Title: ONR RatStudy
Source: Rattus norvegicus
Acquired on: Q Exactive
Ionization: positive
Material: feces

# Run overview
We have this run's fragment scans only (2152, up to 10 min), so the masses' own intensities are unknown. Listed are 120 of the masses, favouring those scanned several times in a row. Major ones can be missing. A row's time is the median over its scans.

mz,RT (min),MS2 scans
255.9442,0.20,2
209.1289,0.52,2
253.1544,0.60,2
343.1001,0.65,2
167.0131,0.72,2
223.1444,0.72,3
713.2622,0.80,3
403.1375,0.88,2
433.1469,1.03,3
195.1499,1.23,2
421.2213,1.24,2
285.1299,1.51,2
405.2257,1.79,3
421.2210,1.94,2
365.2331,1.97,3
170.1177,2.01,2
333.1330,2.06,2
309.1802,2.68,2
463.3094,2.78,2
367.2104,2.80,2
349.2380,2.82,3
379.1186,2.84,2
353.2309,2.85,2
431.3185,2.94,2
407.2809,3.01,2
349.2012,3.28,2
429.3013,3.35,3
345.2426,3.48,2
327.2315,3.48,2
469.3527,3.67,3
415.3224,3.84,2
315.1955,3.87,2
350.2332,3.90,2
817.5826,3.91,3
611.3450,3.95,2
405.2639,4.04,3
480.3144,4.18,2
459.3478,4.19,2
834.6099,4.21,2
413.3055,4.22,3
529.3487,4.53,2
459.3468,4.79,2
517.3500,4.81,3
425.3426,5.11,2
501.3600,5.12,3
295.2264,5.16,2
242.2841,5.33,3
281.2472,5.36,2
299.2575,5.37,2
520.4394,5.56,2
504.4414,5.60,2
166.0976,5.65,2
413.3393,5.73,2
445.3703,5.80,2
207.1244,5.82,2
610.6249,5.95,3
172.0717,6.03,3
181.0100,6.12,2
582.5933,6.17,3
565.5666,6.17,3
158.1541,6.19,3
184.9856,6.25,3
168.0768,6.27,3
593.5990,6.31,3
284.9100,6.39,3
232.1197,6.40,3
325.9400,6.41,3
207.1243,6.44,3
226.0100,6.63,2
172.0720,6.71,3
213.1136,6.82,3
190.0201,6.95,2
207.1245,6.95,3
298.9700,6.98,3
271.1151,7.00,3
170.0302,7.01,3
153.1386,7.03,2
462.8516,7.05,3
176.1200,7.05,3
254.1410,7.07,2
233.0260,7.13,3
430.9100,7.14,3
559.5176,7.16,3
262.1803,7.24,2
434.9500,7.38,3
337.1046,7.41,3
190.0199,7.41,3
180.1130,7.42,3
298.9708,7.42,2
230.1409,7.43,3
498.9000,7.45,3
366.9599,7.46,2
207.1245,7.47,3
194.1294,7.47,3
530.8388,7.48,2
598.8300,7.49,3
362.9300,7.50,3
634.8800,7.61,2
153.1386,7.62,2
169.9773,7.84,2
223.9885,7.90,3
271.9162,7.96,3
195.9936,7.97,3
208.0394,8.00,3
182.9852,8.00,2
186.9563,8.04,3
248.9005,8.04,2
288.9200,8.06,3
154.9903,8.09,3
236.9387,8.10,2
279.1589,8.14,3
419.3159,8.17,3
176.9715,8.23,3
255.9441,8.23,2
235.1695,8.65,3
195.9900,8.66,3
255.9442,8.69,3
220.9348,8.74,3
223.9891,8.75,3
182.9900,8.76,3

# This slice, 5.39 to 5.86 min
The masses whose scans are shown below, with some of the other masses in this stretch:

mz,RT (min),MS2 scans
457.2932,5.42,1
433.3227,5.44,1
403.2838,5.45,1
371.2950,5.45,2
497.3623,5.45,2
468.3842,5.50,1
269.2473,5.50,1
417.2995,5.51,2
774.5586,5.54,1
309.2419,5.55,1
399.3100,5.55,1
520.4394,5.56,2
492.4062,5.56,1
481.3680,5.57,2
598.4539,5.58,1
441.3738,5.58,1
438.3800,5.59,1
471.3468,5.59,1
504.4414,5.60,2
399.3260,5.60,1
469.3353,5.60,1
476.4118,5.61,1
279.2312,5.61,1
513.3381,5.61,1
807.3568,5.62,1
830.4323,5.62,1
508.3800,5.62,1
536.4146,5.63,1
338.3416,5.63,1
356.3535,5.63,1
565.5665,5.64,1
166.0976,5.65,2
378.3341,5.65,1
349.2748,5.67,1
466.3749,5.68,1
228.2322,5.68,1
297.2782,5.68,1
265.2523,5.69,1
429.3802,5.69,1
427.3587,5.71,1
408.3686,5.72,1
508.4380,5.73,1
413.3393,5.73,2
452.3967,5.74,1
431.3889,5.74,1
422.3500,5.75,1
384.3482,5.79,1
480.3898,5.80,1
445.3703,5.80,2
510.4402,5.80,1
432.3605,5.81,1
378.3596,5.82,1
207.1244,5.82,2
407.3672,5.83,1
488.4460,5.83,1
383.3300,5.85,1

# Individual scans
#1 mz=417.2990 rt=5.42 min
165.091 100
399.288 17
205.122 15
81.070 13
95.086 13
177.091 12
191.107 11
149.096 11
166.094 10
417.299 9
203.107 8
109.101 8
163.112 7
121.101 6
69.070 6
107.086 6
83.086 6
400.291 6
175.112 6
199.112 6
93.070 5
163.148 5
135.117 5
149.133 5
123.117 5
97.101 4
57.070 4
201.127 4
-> C26H41O4+; most likely C26H40O4 as [M+H]+. No structure assigned. Estimated probability 0.85. Likely class: Prenol lipids.
Peak formulas, by exact mass:
  417.299 = C26H41O4+ precursor
  399.288 = C26H39O3+ (H2O lost)
  205.122 = C13H17O2+
  203.107 = C13H15O2+
  199.112 = C14H15O+
  191.107 = C12H15O2+
  177.091 = C11H13O2+
  175.112 = C12H15O+
  165.091 = C10H13O2+
  163.148 = C12H19+
  163.112 = C11H15O+
  149.133 = C11H17+
  149.096 = C10H13O+
  135.117 = C10H15+
  123.117 = C9H15+
  121.101 = C9H13+
  109.101 = C8H13+
  107.086 = C8H11+
  97.101 = C7H13+
  95.086 = C7H11+
  93.070 = C7H9+
  83.086 = C6H11+
  81.070 = C6H9+
  69.070 = C5H9+
Chance of each structure for C26H40O4 [M+H]+:
  CC(=CCCCCC(C)C(=O)O)CCCC1(C)CCc2c(C)c(O)c(C)c(C)c2O1: 0.08
  CC(=CCCC(C)CCCC1(C)CCc2c(C)c(O)c(C)c(C)c2O1)CCC(=O)O (in silico): 0.05
  not listed: 0.87

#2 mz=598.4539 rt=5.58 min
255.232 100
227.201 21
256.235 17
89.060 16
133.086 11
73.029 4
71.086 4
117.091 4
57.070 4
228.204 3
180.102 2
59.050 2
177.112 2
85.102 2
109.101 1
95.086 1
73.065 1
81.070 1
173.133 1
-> [M+NH4]+ of C30H60O10; probably CCCCCCCCCCCCCC(=O)OCCOCCOCCOCCOCCOCCOCCOCCO or a near isomer. Estimated probability 0.71. Likely class: Fatty Acyls.
Peak formulas, by exact mass:
  255.232 = C16H31O2+
  227.201 = C14H27O2+
  133.086 = C6H13O3+
  89.060 = C4H9O2+
  73.029 = C3H5O2+

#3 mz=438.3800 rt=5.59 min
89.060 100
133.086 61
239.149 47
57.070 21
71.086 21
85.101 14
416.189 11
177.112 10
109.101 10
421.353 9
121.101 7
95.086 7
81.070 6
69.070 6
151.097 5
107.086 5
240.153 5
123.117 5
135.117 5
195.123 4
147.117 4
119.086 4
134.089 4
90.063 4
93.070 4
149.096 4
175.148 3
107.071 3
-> C23H52NO6+; most likely C23H48O6 as [M+NH4]+. No structure assigned. Estimated probability 0.85. Likely class: Organooxygen compounds.
Peak formulas, by exact mass:
  421.353 = C23H49O6+ (NH3 lost)
  239.149 = C10H23O6+
  195.123 = C8H19O5+
  151.097 = C6H15O4+
  135.117 = C10H15+
  123.117 = C9H15+
  121.101 = C9H13+
  109.101 = C8H13+
  107.086 = C8H11+
  95.086 = C7H11+
  85.101 = C6H13+
  81.070 = C6H9+
  71.086 = C5H11+
  69.070 = C5H9+
  57.070 = C4H9+
Chance of each structure for C23H48O6 [M+NH4]+:
  2-[2-[2-[2-(2-tridecoxyethoxy)ethoxy]ethoxy]ethoxy]ethanol, CCCCCCCCCCCCCOCCOCCOCCOCCOCCO: 0.13
  CCCCCCCCCCCC(C)OCCOCCOCCOCCOCCO (in silico): 0.08
  CCCCCCCC(CCCCC)OCCOCCOCCOCCOCCO: 0.03
  not listed: 0.76

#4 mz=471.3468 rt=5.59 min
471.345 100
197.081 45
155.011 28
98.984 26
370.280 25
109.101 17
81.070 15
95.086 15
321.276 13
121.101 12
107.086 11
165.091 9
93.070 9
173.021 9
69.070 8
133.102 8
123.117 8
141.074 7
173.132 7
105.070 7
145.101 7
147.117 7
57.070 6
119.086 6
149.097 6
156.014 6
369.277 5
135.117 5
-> Ion formula C30H47O4+; adduct and structure open. A better scan would help confirm this. Estimated probability 0.97.
Peak formulas, by exact mass:
  471.345 = C30H47O4+ precursor
  369.277 = C25H37O2+
  197.081 = C10H13O4+
  173.132 = C13H17+
  165.091 = C10H13O2+
  149.097 = C10H13O+
  147.117 = C11H15+
  145.101 = C11H13+
  135.117 = C10H15+
  133.102 = C10H13+
  123.117 = C9H15+
  121.101 = C9H13+
  119.086 = C9H11+
  109.101 = C8H13+
  107.086 = C8H11+
  105.070 = C8H9+
  95.086 = C7H11+
  93.070 = C7H9+
  81.070 = C6H9+
  69.070 = C5H9+
  57.070 = C4H9+

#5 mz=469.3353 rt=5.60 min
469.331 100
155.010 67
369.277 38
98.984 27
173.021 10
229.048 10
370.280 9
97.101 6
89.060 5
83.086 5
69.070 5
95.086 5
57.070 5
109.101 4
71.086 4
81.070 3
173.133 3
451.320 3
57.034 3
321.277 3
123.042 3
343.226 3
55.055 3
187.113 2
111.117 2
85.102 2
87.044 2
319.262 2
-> Low-mass fragments fit 109.101 C8H13+, 97.101 C7H13+, 95.086 C7H11+, 89.060 C4H9O2+, 83.086 C6H11+, 81.070 C6H9+, 71.086 C5H11+, 69.070 C5H9+, 57.070 C4H9+. No confident formula. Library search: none.

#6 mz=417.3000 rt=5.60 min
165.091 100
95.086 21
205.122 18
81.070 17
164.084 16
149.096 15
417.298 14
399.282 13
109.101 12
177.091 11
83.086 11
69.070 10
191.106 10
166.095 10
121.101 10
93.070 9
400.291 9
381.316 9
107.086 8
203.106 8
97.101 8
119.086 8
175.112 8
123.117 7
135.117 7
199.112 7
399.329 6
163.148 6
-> C26H41O4+; most likely C26H40O4 as [M+H]+. No structure assigned. Estimated probability 0.74.
Peak formulas, by exact mass:
  417.298 = C26H41O4+ precursor
  205.122 = C13H17O2+
  203.106 = C13H15O2+
  199.112 = C14H15O+
  191.106 = C12H15O2+
  177.091 = C11H13O2+
  175.112 = C12H15O+
  165.091 = C10H13O2+
  164.084 = C10H12O2+•
  163.148 = C12H19+
  149.096 = C10H13O+
  135.117 = C10H15+
  123.117 = C9H15+
  121.101 = C9H13+
  119.086 = C9H11+
  109.101 = C8H13+
  107.086 = C8H11+
  97.101 = C7H13+
  95.086 = C7H11+
  93.070 = C7H9+
  83.086 = C6H11+
  81.070 = C6H9+
  69.070 = C5H9+

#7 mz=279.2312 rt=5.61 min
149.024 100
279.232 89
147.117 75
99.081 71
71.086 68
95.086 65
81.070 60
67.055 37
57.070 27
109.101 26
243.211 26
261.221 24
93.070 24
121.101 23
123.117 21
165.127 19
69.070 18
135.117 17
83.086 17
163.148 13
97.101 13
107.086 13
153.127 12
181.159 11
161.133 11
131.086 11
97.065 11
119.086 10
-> Ion formula C18H31O2+; adduct and structure open. Estimated probability 1.00. Likely class: Fatty Acyls.
Peak formulas, by exact mass:
  279.232 = C18H31O2+ precursor
  261.221 = C18H29O+ (H2O lost)
  243.211 = C18H27+ (2 H2O lost)
  181.159 = C12H21O+ (C6H10O lost)
  165.127 = C11H17O+
  163.148 = C12H19+
  161.133 = C12H17+
  153.127 = C10H17O+
  147.117 = C11H15+
  135.117 = C10H15+
  131.086 = C10H11+
  123.117 = C9H15+
  121.101 = C9H13+
  119.086 = C9H11+
  109.101 = C8H13+
  107.086 = C8H11+
  99.081 = C6H11O+
  97.101 = C7H13+
  97.065 = C6H9O+
  95.086 = C7H11+
  93.070 = C7H9+
  83.086 = C6H11+
  81.070 = C6H9+
  71.086 = C5H11+
  69.070 = C5H9+
  67.055 = C5H7+
  57.070 = C4H9+

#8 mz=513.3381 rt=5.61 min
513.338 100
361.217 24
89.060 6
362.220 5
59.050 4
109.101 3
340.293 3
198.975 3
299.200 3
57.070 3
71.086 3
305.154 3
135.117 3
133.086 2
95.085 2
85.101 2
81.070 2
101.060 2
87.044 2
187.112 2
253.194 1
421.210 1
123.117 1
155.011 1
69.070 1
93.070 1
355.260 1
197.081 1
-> Low-mass fragments fit 135.117 C10H15+, 109.101 C8H13+, 95.085 C7H11+, 89.060 C4H9O2+, 87.044 C4H7O2+, 85.101 C6H13+, 81.070 C6H9+, 71.086 C5H11+, 59.050 C3H7O+, 57.070 C4H9+. No confident formula. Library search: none.

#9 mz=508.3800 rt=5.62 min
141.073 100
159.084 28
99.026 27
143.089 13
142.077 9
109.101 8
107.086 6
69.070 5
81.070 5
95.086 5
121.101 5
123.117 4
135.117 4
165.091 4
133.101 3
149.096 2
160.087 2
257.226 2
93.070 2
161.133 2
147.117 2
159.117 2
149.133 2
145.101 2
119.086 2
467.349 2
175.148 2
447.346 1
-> Low-mass fragments fit 109.101 C8H13+, 107.086 C8H11+. Ranked ion formulas (unconfirmed): C30H54NO3S+, score 0.09. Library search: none.

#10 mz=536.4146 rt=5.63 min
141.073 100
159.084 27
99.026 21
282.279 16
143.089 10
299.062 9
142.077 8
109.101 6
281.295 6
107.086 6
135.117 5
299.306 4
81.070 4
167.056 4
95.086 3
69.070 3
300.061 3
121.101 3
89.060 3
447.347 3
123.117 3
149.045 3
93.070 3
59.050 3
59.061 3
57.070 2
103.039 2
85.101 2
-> Tentative composition C28H58NO8+. Another ion of the same compound would help confirm this. Some main peaks are unassigned, so the spectrum may be mixed.

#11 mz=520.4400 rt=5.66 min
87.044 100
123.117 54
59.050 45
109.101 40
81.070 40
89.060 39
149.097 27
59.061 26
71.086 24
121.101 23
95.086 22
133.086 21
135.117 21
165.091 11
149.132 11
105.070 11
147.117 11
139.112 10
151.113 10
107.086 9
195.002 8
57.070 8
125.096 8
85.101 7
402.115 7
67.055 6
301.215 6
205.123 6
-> Tentative composition C32H58NO4+. Estimated probability 0.74.
Peak formulas, by exact mass:
  205.123 = C13H17O2+
  165.091 = C10H13O2+
  151.113 = C10H15O+
  149.132 = C11H17+
  149.097 = C10H13O+
  147.117 = C11H15+
  139.112 = C9H15O+
  135.117 = C10H15+
  125.096 = C8H13O+
  123.117 = C9H15+
  121.101 = C9H13+
  109.101 = C8H13+
  107.086 = C8H11+
  105.070 = C8H9+
  95.086 = C7H11+
  87.044 = C4H7O2+
  85.101 = C6H13+
  81.070 = C6H9+
  71.086 = C5H11+
  67.055 = C5H7+
  59.050 = C3H7O+
  57.070 = C4H9+

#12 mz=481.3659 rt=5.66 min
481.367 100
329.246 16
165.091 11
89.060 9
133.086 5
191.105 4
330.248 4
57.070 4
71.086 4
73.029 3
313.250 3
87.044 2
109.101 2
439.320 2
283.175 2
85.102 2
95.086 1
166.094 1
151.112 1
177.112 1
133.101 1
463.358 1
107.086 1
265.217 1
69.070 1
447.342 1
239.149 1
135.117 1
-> C30H50NaO3+; most likely C30H50O3 as [M+Na]+. No structure assigned. Estimated probability 0.71.
Peak formulas, by exact mass:
  481.367 = C30H50NaO3+ precursor
  463.358 = C30H48NaO2+ (H2O lost)
  439.320 = C27H44NaO3+ (C3H6 lost)
  313.250 = C20H34NaO+
  265.217 = C17H29O2+
  191.105 = C10H16NaO2+
  165.091 = C10H13O2+
  151.112 = C10H15O+
  135.117 = C10H15+
  133.101 = C10H13+
  109.101 = C8H13+
  107.086 = C8H11+
  95.086 = C7H11+
  87.044 = C4H7O2+
  85.102 = C6H13+
  73.029 = C3H5O2+
  71.086 = C5H11+
  69.070 = C5H9+
  57.070 = C4H9+

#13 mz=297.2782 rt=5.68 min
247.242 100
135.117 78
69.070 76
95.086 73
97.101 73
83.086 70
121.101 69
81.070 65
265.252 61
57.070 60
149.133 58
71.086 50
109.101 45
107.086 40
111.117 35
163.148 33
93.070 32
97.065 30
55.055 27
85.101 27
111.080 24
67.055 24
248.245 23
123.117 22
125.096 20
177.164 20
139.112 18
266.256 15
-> Ion formula C19H37O2+; adduct and structure open. Estimated probability 1.00. Likely class: Fatty Acyls.
Peak formulas, by exact mass:
  265.252 = C18H33O+ (CH4O lost)
  247.242 = C18H31+
  163.148 = C12H19+
  149.133 = C11H17+
  139.112 = C9H15O+
  135.117 = C10H15+
  125.096 = C8H13O+
  123.117 = C9H15+
  121.101 = C9H13+
  111.117 = C8H15+
  111.080 = C7H11O+
  109.101 = C8H13+
  107.086 = C8H11+
  97.101 = C7H13+
  97.065 = C6H9O+
  95.086 = C7H11+
  93.070 = C7H9+
  85.101 = C6H13+
  83.086 = C6H11+
  81.070 = C6H9+
  71.086 = C5H11+
  69.070 = C5H9+
  67.055 = C5H7+
  57.070 = C4H9+
  55.055 = C4H7+

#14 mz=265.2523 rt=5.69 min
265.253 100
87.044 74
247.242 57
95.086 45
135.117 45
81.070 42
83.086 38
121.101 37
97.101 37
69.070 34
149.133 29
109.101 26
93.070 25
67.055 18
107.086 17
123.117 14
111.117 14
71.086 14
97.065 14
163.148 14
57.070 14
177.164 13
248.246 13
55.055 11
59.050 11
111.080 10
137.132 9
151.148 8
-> Ion formula C18H33O+; adduct and structure open. Estimated probability 1.00. Likely class: Fatty Acyls.
Peak formulas, by exact mass:
  265.253 = C18H33O+ precursor
  247.242 = C18H31+ (H2O lost)
  177.164 = C13H21+ (C5H12O lost)
  163.148 = C12H19+
  151.148 = C11H19+
  149.133 = C11H17+
  137.132 = C10H17+
  135.117 = C10H15+
  123.117 = C9H15+
  121.101 = C9H13+
  111.117 = C8H15+
  111.080 = C7H11O+
  109.101 = C8H13+
  107.086 = C8H11+
  97.101 = C7H13+
  97.065 = C6H9O+
  95.086 = C7H11+
  93.070 = C7H9+
  83.086 = C6H11+
  81.070 = C6H9+
  71.086 = C5H11+
  69.070 = C5H9+
  67.055 = C5H7+
  59.050 = C3H7O+
  57.070 = C4H9+
  55.055 = C4H7+

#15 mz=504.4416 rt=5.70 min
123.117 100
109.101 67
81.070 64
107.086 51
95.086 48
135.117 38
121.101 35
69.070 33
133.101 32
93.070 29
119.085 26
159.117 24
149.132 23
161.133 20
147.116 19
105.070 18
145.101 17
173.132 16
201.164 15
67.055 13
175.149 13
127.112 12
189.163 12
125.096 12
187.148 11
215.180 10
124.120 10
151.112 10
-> C32H58NO3+; most likely C32H54O3 as [M+NH4]+. No structure assigned. Estimated probability 0.81.
Peak formulas, by exact mass:
  215.180 = C16H23+
  201.164 = C15H21+
  189.163 = C14H21+
  187.148 = C14H19+
  175.149 = C13H19+
  173.132 = C13H17+
  161.133 = C12H17+
  159.117 = C12H15+
  151.112 = C10H15O+
  149.132 = C11H17+
  147.116 = C11H15+
  145.101 = C11H13+
  135.117 = C10H15+
  133.101 = C10H13+
  127.112 = C8H15O+
  125.096 = C8H13O+
  123.117 = C9H15+
  121.101 = C9H13+
  119.085 = C9H11+
  109.101 = C8H13+
  107.086 = C8H11+
  105.070 = C8H9+
  95.086 = C7H11+
  93.070 = C7H9+
  81.070 = C6H9+
  69.070 = C5H9+
  67.055 = C5H7+

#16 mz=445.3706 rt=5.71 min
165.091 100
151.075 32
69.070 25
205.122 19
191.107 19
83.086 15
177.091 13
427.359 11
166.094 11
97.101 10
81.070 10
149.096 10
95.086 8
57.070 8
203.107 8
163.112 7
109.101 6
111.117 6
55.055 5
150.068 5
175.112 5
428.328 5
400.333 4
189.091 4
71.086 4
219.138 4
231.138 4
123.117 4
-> Tentative composition C29H49O3+. A better scan would help confirm this. Estimated probability 0.76.
Peak formulas, by exact mass:
  427.359 = C29H47O2+ (H2O lost)
  219.138 = C14H19O2+
  205.122 = C13H17O2+
  203.107 = C13H15O2+
  191.107 = C12H15O2+
  189.091 = C12H13O2+
  177.091 = C11H13O2+
  175.112 = C12H15O+
  165.091 = C10H13O2+
  163.112 = C11H15O+
  151.075 = C9H11O2+
  149.096 = C10H13O+
  111.117 = C8H15+
  109.101 = C8H13+
  97.101 = C7H13+
  95.086 = C7H11+
  83.086 = C6H11+
  81.070 = C6H9+
  71.086 = C5H11+
  69.070 = C5H9+
  57.070 = C4H9+
  55.055 = C4H7+
Chance of each structure for C29H48O3 [M+H]+:
  Cc1c(C)c2c(c(C)c1O)CC(=O)C(C)(CCCC(C)CCCC(C)CCCC(C)C)O2: 0.07
  Cc1c(C)c2c(c(C)c1O)CCC(C)(CCCC(C)CCCC(C)CCCC1(C)CO1)O2 (in silico): 0.05
  not listed: 0.88

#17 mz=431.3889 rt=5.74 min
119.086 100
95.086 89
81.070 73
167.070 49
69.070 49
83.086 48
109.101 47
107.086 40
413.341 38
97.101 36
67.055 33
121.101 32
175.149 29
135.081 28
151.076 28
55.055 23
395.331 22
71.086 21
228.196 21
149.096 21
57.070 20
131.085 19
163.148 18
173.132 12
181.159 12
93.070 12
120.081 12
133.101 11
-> Level 4: C29H50O2 | [M+H]+.
Peak formulas, by exact mass:
  181.159 = C12H21O+
  175.149 = C13H19+
  173.132 = C13H17+
  163.148 = C12H19+
  151.076 = C9H11O2+
  149.096 = C10H13O+
  135.081 = C9H11O+
  133.101 = C10H13+
  131.085 = C10H11+
  121.101 = C9H13+
  119.086 = C9H11+
  109.101 = C8H13+
  107.086 = C8H11+
  97.101 = C7H13+
  95.086 = C7H11+
  93.070 = C7H9+
  83.086 = C6H11+
  81.070 = C6H9+
  71.086 = C5H11+
  69.070 = C5H9+
  67.055 = C5H7+
  57.070 = C4H9+
  55.055 = C4H7+

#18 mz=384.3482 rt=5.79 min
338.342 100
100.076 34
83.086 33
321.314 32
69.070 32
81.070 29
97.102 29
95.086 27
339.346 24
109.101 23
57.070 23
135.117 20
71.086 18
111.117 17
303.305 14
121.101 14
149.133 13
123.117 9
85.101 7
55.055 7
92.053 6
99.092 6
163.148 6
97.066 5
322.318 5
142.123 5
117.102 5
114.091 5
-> C23H46NO3+; most likely C23H45NO3 as [M+H]+. No structure assigned. Estimated probability 0.99.
Peak formulas, by exact mass:
  338.342 = C22H44NO+ (CH2O2 lost)
  321.314 = C22H41O+ (CH5NO2 lost)
  303.305 = C22H39+
  163.148 = C12H19+
  149.133 = C11H17+
  142.123 = C8H16NO+
  135.117 = C10H15+
  123.117 = C9H15+
  121.101 = C9H13+
  114.091 = C6H12NO+
  111.117 = C8H15+
  109.101 = C8H13+
  100.076 = C5H10NO+
  97.102 = C7H13+
  97.066 = C6H9O+
  95.086 = C7H11+
  85.101 = C6H13+
  83.086 = C6H11+
  81.070 = C6H9+
  71.086 = C5H11+
  69.070 = C5H9+
  57.070 = C4H9+
  55.055 = C4H7+
Chance of each structure for C23H45NO3 [M+H]+:
  23-amino-23-oxotricosanoic acid, NC(=O)CCCCCCCCCCCCCCCCCCCCCC(=O)O: 0.24
  not listed: 0.76

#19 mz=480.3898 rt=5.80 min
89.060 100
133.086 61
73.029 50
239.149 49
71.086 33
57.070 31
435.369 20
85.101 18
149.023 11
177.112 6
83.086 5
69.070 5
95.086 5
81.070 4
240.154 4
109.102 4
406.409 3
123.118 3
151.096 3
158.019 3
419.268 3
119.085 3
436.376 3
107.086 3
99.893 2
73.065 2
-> C25H54NO7+; most likely C25H50O7 as [M+NH4]+. No structure assigned. Estimated probability 0.92. Likely class: Carboxylic acids and derivatives.
Peak formulas, by exact mass:
  435.369 = C24H51O6+ (CH3NO lost)
  239.149 = C10H23O6+
  95.086 = C7H11+
  85.101 = C6H13+
  83.086 = C6H11+
  73.029 = C3H5O2+
  71.086 = C5H11+
  69.070 = C5H9+
  57.070 = C4H9+
Chance of each structure for C25H50O7 [M+NH4]+:
  CCCCCCCCCCCCCCOCCOCCOCCOCCOCCOC=O (in silico): 0.11
  CCCCCCCCCCCCCOCCOCCOCCOCCOCCOC(C)=O: 0.05
  not listed: 0.84

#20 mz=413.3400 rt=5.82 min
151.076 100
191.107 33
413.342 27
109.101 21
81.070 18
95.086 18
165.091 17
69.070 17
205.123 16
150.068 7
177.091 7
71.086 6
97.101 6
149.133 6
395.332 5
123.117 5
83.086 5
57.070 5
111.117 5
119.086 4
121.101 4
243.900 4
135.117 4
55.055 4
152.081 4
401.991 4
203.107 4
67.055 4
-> [M+H]+ of C28H44O2; a weak lead is CC(C)=CCCC(C)CCCC(C)=CCCC1(C)CCc2cc(O)c(C)c(C)c2O1 or something close to it. Estimated probability 0.51. Likely class: Prenol lipids.
Peak formulas, by exact mass:
  413.342 = C28H45O2+ precursor
  395.332 = C28H43O+ (H2O lost)
  205.123 = C13H17O2+
  191.107 = C12H15O2+
  177.091 = C11H13O2+
  165.091 = C10H13O2+
  151.076 = C9H11O2+
  149.133 = C11H17+
  135.117 = C10H15+
  123.117 = C9H15+
  121.101 = C9H13+
  119.086 = C9H11+
  111.117 = C8H15+
  109.101 = C8H13+
  97.101 = C7H13+
  95.086 = C7H11+
  83.086 = C6H11+
  81.070 = C6H9+
  71.086 = C5H11+
  69.070 = C5H9+
  57.070 = C4H9+
Chance of each structure for C28H44O2 [M+H]+:
  CC(C)=CCCC(C)CCCC(C)=CCCC1(C)CCc2cc(O)c(C)c(C)c2O1: 0.31
  CC(=CCCC1(C)CCc2c(C)c(O)cc(C)c2O1)CCC=C(C)CCCC(C)C: 0.18
  C=CC(C(C)CCC=C(C)CCCC(C)C)C1(C)CCc2c(C)c(O)cc(C)c2O1: 0.04
  not listed: 0.47

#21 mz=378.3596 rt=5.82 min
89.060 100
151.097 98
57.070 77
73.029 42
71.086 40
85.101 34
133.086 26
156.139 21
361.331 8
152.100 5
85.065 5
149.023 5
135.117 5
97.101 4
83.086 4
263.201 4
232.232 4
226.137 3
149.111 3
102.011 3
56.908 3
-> Ion formula C21H48NO4+; adduct and structure open. Estimated probability 0.99. Likely class: Organooxygen compounds.
Peak formulas, by exact mass:
  361.331 = C21H45O4+ (NH3 lost)
  156.139 = C9H18NO+
  151.097 = C6H15O4+
  135.117 = C10H15+
  97.101 = C7H13+
  85.101 = C6H13+
  85.065 = C5H9O+
  73.029 = C3H5O2+
  71.086 = C5H11+
  57.070 = C4H9+

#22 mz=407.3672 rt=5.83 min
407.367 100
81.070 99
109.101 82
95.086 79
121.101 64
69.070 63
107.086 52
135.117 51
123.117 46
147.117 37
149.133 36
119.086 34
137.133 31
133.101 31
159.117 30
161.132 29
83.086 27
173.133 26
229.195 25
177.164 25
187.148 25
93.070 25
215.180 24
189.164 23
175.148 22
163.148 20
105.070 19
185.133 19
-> Ion formula C30H47+; adduct and structure open. Estimated probability 0.97.
Peak formulas, by exact mass:
  407.367 = C30H47+ precursor
  229.195 = C17H25+
  215.180 = C16H23+
  189.164 = C14H21+
  187.148 = C14H19+
  185.133 = C14H17+
  177.164 = C13H21+
  175.148 = C13H19+
  173.133 = C13H17+
  163.148 = C12H19+
  161.132 = C12H17+
  159.117 = C12H15+
  149.133 = C11H17+
  147.117 = C11H15+
  137.133 = C10H17+
  135.117 = C10H15+
  133.101 = C10H13+
  123.117 = C9H15+
  121.101 = C9H13+
  119.086 = C9H11+
  109.101 = C8H13+
  107.086 = C8H11+
  105.070 = C8H9+
  95.086 = C7H11+
  93.070 = C7H9+
  83.086 = C6H11+
  81.070 = C6H9+
  69.070 = C5H9+

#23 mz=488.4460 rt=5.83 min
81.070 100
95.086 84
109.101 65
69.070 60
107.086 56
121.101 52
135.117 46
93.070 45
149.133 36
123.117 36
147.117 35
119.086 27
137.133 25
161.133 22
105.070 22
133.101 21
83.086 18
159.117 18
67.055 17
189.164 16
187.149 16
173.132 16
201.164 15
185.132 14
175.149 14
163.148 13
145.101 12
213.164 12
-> C32H58NO2+; most likely C32H54O2 as [M+NH4]+. No structure assigned. Estimated probability 0.89.
Peak formulas, by exact mass:
  213.164 = C16H21+
  201.164 = C15H21+
  189.164 = C14H21+
  187.149 = C14H19+
  185.132 = C14H17+
  175.149 = C13H19+
  173.132 = C13H17+
  163.148 = C12H19+
  161.133 = C12H17+
  159.117 = C12H15+
  149.133 = C11H17+
  147.117 = C11H15+
  145.101 = C11H13+
  137.133 = C10H17+
  135.117 = C10H15+
  133.101 = C10H13+
  123.117 = C9H15+
  121.101 = C9H13+
  119.086 = C9H11+
  109.101 = C8H13+
  107.086 = C8H11+
  105.070 = C8H9+
  95.086 = C7H11+
  93.070 = C7H9+
  83.086 = C6H11+
  81.070 = C6H9+
  69.070 = C5H9+
  67.055 = C5H7+

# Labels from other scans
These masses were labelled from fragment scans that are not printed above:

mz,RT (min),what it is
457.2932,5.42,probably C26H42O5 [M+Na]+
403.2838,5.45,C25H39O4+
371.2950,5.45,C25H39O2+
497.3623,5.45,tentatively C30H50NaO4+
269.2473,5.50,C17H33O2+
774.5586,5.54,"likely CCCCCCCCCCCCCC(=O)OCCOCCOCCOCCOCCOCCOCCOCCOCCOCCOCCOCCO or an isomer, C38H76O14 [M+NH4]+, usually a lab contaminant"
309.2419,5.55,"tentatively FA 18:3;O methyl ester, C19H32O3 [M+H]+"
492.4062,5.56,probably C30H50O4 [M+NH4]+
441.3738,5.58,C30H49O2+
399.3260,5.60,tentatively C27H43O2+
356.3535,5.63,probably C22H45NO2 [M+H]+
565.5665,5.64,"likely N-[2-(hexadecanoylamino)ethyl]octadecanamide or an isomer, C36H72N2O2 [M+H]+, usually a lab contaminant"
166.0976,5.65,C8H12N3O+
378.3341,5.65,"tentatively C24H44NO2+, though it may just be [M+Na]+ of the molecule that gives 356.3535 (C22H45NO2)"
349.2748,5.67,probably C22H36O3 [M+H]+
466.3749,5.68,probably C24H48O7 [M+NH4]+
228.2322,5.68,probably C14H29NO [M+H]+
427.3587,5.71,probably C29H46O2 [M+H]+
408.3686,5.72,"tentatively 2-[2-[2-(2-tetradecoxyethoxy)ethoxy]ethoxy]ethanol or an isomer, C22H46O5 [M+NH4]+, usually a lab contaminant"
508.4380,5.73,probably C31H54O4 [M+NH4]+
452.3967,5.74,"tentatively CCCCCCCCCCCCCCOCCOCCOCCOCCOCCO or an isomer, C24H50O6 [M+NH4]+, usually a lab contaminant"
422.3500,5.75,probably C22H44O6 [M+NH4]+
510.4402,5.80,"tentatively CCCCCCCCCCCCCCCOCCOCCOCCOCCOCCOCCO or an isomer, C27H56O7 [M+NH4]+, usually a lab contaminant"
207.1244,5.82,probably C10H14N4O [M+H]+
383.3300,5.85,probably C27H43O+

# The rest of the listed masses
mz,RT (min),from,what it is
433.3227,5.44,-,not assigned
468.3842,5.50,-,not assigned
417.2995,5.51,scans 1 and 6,probably C26H40O4 [M+H]+
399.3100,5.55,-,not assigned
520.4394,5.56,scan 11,tentatively C32H58NO4+
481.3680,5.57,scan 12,probably C30H50O3 [M+Na]+
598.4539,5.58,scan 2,"likely CCCCCCCCCCCCCC(=O)OCCOCCOCCOCCOCCOCCOCCOCCO or an isomer, C30H60O10 [M+NH4]+, usually a lab contaminant"
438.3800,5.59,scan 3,probably C23H48O6 [M+NH4]+
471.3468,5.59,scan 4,probably C30H47O4+
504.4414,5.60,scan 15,probably C32H54O3 [M+NH4]+
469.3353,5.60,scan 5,not assigned
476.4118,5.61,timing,probably [M+NH4]+ of the molecule that gives 481.3680 (C30H50O3)
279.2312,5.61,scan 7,C18H31O2+
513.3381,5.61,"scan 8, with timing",probably [M+K]+ of the molecule that gives 492.4062 (C30H50O4)
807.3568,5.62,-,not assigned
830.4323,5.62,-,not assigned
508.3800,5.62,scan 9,not assigned
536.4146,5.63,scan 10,tentatively C28H58NO8+ (the spectrum may be mixed)
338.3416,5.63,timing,probably [M+H-H2O]+ of the molecule that gives 356.3535 (C22H45NO2)
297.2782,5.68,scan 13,C19H37O2+
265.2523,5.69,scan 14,C18H33O+
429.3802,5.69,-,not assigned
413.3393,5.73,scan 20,"tentatively CC(C)=CCCC(C)CCCC(C)=CCCC1(C)CCc2cc(O)c(C)c(C)c2O1 or an isomer, C28H44O2 [M+H]+"
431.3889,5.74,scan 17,probably C29H50O2 [M+H]+
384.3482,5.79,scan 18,probably C23H45NO3 [M+H]+
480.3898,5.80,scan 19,probably C25H50O7 [M+NH4]+
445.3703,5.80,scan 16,tentatively C29H49O3+
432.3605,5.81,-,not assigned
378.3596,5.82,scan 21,C21H48NO4+
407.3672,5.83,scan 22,C30H47+
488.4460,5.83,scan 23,probably C32H54O2 [M+NH4]+

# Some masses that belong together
- At 5.56 min, 2 masses probably come from one molecule, C30H50O4: 492.4062 [M+NH4]+ and 513.3381 [M+K]+.
- At 5.57 min, 2 masses probably come from one molecule, C30H50O3: 481.3680 [M+Na]+ and 476.4118 [M+NH4]+.
- At 5.63 min, 2 masses probably come from one molecule, C22H45NO2: 356.3535 [M+H]+ and 338.3416 [M+H-H2O]+.